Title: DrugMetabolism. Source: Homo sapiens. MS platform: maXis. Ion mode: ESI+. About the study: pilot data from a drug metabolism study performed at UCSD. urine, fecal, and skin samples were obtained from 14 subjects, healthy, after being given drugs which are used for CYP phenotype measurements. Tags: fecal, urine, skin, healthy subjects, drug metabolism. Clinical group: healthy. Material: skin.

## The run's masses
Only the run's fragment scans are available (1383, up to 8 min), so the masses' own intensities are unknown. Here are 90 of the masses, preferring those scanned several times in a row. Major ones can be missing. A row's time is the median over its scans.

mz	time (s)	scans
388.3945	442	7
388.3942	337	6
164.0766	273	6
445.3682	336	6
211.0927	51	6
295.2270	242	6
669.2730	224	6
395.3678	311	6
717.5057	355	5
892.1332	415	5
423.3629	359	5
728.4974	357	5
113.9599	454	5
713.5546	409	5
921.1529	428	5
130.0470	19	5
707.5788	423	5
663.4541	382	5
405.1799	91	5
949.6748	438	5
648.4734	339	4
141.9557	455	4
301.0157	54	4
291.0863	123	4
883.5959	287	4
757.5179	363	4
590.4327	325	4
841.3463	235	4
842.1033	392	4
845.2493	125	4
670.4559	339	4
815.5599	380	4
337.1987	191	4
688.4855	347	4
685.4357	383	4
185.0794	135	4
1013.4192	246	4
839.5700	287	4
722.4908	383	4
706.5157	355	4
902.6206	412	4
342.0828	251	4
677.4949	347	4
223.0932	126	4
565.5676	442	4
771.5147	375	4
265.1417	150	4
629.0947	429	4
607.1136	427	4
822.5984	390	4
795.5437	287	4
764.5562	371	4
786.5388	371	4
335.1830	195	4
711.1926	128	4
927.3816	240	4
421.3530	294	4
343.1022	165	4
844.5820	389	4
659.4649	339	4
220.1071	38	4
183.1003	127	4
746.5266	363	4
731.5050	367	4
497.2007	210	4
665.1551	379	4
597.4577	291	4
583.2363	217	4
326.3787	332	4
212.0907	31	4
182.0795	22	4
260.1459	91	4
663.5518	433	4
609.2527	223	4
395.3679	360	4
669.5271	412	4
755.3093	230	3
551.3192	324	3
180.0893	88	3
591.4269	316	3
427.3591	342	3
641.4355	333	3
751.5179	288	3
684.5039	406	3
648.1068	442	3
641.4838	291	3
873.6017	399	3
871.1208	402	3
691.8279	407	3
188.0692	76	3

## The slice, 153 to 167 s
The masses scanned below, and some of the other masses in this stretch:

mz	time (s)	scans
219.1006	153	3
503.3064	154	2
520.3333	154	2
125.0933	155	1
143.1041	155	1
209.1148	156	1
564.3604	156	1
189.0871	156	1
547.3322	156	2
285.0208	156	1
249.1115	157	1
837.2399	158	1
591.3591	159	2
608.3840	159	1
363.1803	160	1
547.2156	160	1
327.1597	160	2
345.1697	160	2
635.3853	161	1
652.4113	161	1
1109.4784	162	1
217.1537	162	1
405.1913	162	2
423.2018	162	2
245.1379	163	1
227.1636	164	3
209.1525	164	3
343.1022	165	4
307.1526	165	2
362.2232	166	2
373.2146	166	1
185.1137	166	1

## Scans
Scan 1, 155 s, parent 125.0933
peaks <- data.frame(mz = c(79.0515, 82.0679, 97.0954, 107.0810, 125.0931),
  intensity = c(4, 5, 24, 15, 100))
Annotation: Best ion formula, uncertain: C6H14NaO+.

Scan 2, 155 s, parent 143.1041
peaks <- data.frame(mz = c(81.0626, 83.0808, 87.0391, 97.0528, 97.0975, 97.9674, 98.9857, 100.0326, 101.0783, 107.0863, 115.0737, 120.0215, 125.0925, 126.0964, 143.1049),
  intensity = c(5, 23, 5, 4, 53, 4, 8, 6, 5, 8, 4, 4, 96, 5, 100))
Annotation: Losses from the precursor: H2O to 125.0925, CH2O2 to 97.0975.

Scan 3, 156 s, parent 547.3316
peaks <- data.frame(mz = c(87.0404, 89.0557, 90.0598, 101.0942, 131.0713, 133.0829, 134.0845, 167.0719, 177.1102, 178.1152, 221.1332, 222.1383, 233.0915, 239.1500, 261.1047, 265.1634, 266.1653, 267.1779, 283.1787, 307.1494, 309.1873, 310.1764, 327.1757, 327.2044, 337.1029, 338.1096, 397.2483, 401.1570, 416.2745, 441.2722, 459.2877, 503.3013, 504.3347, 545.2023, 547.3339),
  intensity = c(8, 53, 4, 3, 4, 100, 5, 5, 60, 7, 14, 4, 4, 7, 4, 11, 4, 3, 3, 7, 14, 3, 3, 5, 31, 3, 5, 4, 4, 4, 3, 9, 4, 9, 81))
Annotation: Best ion formula, uncertain: C24H51O13+. A better scan would help confirm this. Much of the strong signal is not assigned to this ion.

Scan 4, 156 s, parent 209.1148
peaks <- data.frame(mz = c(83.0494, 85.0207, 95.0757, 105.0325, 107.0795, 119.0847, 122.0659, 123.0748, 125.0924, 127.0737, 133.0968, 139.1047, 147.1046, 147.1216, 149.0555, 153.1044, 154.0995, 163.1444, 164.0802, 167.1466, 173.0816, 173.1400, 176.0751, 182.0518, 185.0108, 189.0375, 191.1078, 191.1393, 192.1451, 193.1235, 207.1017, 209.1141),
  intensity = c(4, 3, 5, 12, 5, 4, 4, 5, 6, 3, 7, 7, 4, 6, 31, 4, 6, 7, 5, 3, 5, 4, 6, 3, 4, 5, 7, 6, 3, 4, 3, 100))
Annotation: Best ion formula, uncertain: C12H17O3+. The call may need more than this one scan.

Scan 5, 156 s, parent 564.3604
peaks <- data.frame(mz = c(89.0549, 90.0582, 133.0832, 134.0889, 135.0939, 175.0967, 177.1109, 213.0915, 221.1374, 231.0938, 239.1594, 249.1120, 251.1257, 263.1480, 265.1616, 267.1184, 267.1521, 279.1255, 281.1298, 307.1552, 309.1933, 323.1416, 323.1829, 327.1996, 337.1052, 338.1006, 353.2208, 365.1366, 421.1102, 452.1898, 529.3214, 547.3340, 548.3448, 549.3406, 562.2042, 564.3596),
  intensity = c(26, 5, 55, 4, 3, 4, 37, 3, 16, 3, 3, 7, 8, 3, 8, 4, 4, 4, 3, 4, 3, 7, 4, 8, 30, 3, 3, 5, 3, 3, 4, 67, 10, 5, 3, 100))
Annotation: [M+NH4]+ of C24H50O13, probably dodecaethylene glycol, OCCOCCOCCOCCOCCOCCOCCOCCOCCOCCOCCOCCO.
Chance of each structure for C24H50O13 [M+NH4]+: dodecaethylene glycol, OCCOCCOCCOCCOCCOCCOCCOCCOCCOCCOCCOCCO (71%); something else (29%)

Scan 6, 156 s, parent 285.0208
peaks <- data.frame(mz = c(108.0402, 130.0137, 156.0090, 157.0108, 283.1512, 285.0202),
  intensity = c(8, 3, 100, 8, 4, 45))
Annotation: [M+H]+ of C10H9ClN4O2S, probably Sulfachloropyridazine, Nc1ccc(S(=O)(=O)Nc2ccc(Cl)nn2)cc1. Class: Benzene and substituted derivatives.
Chance of each structure for C10H9ClN4O2S [M+H]+: Sulfachloropyridazine, Nc1ccc(S(=O)(=O)Nc2ccc(Cl)nn2)cc1 (90%); Sulfaclozine, Nc1ccc(S(=O)(=O)Nc2cncc(Cl)n2)cc1 (4%); something else (6%)

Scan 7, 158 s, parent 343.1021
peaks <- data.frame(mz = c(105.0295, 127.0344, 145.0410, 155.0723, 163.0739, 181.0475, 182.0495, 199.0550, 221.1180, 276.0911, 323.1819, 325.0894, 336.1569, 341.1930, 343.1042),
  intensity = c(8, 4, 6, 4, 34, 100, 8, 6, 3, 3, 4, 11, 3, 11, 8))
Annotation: Ion formula C15H19O9+; adduct and structure open. A better scan would help confirm this.
Chance of each structure for C15H20O10 [M+H-H2O]+: COc1cc(C(=O)OCC2OC(O)C(O)C(O)C2O)cc(OC)c1O (27%); Benzoic acid + 1O, 2MeO, O-Hex, COc1cc(C(=O)OC2OC(CO)C(O)C(O)C2O)cc(OC)c1O (6%); something else (67%)

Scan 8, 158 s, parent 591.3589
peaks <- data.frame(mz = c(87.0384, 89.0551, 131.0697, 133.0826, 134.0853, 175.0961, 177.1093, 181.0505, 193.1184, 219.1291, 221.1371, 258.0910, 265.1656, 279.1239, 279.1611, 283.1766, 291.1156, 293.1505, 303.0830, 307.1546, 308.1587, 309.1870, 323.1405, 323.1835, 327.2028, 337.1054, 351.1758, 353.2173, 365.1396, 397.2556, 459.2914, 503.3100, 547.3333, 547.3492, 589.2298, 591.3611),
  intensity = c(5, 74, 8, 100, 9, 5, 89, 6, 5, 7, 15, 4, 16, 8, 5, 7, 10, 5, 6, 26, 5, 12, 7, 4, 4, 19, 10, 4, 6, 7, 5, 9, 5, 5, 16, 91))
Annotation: Ion formula C26H55O14+; adduct and structure open. A better scan would help confirm this. Much of the strong signal is not assigned to this ion.

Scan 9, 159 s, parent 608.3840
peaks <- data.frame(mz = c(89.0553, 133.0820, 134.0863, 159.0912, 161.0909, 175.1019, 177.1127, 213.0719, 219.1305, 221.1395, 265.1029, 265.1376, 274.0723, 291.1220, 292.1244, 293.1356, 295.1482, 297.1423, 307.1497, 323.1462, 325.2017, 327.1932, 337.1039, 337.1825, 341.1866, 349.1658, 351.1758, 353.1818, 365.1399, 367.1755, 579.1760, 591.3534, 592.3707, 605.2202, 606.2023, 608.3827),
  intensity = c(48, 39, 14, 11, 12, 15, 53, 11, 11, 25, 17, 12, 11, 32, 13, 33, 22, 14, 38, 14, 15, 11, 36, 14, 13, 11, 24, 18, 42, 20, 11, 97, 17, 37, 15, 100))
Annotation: Ion formula C26H58NO14+; adduct and structure open. A better scan would help confirm this.

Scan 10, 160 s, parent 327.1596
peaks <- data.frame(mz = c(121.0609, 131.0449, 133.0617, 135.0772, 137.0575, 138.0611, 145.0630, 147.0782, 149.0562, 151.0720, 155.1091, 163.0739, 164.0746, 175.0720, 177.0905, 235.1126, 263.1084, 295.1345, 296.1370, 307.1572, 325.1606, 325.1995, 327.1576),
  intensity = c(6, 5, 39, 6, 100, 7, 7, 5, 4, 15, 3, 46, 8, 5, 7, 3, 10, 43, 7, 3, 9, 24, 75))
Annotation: Ion formula C20H23O4+; adduct and structure open. A better scan would help confirm this.
Chance of each structure for C20H26O6 [M+H-2H2O]+: Secoisolariciresinol, COc1cc(CC(CO)C(CO)Cc2ccc(O)c(OC)c2)ccc1O (24%); something else (76%)

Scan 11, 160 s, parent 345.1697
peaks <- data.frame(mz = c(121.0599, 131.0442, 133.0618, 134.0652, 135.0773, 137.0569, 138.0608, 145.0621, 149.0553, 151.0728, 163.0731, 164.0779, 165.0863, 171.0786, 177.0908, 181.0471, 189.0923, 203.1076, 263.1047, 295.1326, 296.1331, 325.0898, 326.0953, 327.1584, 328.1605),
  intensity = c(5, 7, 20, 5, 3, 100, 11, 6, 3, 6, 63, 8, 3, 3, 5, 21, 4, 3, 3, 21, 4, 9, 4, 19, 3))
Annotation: Ion formula C20H25O5+; adduct and structure open. A better scan would help confirm this. Much of the strong signal is not assigned to this ion.

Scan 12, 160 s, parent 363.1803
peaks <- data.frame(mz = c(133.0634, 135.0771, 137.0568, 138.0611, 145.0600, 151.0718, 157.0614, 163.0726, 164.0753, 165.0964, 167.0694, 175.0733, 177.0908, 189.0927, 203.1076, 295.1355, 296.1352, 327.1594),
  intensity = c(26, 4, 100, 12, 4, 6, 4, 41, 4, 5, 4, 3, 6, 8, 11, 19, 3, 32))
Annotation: Ion formula C20H27O6+; adduct and structure open. A better scan would help confirm this. Much of the strong signal is not assigned to this ion.

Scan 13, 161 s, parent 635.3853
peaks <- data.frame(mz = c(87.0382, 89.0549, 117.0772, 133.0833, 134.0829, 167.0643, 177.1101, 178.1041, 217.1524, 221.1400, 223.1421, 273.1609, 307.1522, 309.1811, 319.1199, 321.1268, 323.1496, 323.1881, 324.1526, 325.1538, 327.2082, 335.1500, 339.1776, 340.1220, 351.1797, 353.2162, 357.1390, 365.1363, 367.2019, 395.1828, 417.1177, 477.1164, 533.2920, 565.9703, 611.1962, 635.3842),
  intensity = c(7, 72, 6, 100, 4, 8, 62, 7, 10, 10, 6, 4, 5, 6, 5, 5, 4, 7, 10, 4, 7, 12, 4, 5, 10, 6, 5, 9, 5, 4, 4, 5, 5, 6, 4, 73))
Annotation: Best ion formula, uncertain: C28H59O15+. A better scan would help confirm this. Much of the strong signal is not assigned to this ion.

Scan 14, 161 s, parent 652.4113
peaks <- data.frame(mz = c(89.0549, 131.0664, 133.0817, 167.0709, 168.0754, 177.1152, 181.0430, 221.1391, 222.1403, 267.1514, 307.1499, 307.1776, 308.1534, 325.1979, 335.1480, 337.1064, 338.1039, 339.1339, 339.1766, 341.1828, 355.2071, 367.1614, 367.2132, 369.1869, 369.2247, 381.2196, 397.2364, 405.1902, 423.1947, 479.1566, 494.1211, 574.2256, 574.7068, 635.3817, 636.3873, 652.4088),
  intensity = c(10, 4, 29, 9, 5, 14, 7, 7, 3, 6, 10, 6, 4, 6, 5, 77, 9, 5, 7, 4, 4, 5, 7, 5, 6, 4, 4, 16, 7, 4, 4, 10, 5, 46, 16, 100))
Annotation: Best ion formula, uncertain: C28H62NO15+. A better scan would help confirm this.

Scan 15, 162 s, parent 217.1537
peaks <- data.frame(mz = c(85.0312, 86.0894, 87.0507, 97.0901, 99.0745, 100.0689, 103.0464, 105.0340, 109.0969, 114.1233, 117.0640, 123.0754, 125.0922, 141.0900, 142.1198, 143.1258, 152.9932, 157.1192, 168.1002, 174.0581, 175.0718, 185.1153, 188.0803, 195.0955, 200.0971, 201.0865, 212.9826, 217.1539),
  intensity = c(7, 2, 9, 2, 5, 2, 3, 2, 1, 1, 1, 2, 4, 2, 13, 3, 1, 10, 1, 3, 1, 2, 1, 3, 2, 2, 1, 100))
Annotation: Ion C10H21N2O3+, likely [M+H]+ of C10H20N2O3; structure open.

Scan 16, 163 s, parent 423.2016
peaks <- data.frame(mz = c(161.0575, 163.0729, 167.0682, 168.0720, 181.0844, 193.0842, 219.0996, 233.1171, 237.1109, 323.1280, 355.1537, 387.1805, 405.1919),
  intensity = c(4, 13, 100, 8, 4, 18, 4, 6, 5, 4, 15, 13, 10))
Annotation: Tentatively 5,5'-Dimethoxysecoisolariciresinol, COc1cc(CC(CO)C(CO)Cc2cc(OC)c(O)c(OC)c2)cc(OC)c1O (C22H30O8, [M+H]+).
Chance of each structure for C22H30O8 [M+H]+: 5,5'-Dimethoxysecoisolariciresinol, COc1cc(CC(CO)C(CO)Cc2cc(OC)c(O)c(OC)c2)cc(OC)c1O (58%); something else (42%)

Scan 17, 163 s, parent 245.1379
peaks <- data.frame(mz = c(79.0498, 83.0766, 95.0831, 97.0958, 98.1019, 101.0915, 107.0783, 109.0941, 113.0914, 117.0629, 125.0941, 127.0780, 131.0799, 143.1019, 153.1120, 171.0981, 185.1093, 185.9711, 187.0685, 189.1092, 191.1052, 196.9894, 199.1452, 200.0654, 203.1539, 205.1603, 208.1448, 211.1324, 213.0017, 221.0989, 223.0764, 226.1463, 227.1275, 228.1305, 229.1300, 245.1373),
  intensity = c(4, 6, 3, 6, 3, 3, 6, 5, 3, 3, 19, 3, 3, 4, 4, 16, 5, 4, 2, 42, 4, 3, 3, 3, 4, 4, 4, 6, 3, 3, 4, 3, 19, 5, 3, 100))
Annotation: Best ion formula, uncertain: C12H21O5+. A better scan would help confirm this.

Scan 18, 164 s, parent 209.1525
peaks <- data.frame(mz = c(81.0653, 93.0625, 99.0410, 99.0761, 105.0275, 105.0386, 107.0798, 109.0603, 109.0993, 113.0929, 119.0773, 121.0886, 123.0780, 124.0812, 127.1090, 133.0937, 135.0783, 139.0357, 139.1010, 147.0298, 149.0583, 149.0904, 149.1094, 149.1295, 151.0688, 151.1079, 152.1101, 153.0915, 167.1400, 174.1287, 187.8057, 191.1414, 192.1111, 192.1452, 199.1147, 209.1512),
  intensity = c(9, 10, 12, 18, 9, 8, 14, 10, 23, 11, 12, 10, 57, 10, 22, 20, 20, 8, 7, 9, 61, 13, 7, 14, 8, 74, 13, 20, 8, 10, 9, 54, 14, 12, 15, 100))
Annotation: Best ion formula, uncertain: C13H21O2+. Much of the strong signal is not assigned to this ion.

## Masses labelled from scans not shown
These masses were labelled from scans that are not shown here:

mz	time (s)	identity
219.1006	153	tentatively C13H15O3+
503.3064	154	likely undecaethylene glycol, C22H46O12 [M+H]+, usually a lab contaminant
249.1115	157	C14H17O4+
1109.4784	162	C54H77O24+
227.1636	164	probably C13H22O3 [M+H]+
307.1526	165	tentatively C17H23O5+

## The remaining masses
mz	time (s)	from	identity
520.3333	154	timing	probably [M+NH4]+ of the molecule that gives 503.3064 (likely undecaethylene glycol), usually a lab contaminant
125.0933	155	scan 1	tentatively C6H14NaO+
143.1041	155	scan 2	unknown
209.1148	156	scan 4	tentatively C12H17O3+
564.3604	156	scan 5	likely dodecaethylene glycol, C24H50O13 [M+NH4]+, usually a lab contaminant
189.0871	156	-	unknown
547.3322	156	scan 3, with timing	probably [M+H]+ of the molecule that gives 564.3604 (likely dodecaethylene glycol), usually a lab contaminant
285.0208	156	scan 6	likely Sulfachloropyridazine, C10H9ClN4O2S [M+H]+, often an added standard
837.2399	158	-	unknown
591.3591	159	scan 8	probably C26H55O14+ (the spectrum may be mixed), in a PEG-type series, so probably a contaminant
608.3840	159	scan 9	probably C26H58NO14+, in a PEG-type series, so probably a contaminant
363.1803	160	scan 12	probably C20H27O6+ (the spectrum may be mixed)
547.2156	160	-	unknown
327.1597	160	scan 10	probably C20H23O4+
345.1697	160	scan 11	probably C20H25O5+ (the spectrum may be mixed)
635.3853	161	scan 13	tentatively C28H59O15+ (the spectrum may be mixed), in a PEG-type series, so probably a contaminant
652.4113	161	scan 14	tentatively C28H62NO15+, in a PEG-type series, so probably a contaminant
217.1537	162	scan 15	probably C10H20N2O3 [M+H]+
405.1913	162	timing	probably [M+H-H2O]+ of the molecule that gives 423.2018 (tentatively 5,5'-Dimethoxysecoisolariciresinol)
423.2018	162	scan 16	tentatively 5,5'-Dimethoxysecoisolariciresinol, C22H30O8 [M+H]+
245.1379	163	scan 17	tentatively C12H21O5+
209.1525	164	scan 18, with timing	probably [M+H-H2O]+ of the molecule that gives 227.1636 (C13H22O3)
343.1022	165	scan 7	probably C15H19O9+
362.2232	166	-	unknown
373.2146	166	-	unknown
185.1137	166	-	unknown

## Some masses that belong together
- At 154 s, 2 masses probably come from one molecule, likely undecaethylene glycol (C22H46O12), usually a lab contaminant: 503.3064 [M+H]+ and 520.3333 [M+NH4]+.
- At 156 s, 2 masses probably come from one molecule, likely dodecaethylene glycol (C24H50O13), usually a lab contaminant: 564.3604 [M+NH4]+ and 547.3322 [M+H]+.
- At 162 s, 2 masses probably come from one molecule, tentatively 5,5'-Dimethoxysecoisolariciresinol (C22H30O8): 423.2018 [M+H]+ and 405.1913 [M+H-H2O]+.
- At 164 s, 2 masses probably come from one molecule, C13H22O3: 227.1636 [M+H]+ and 209.1525 [M+H-H2O]+.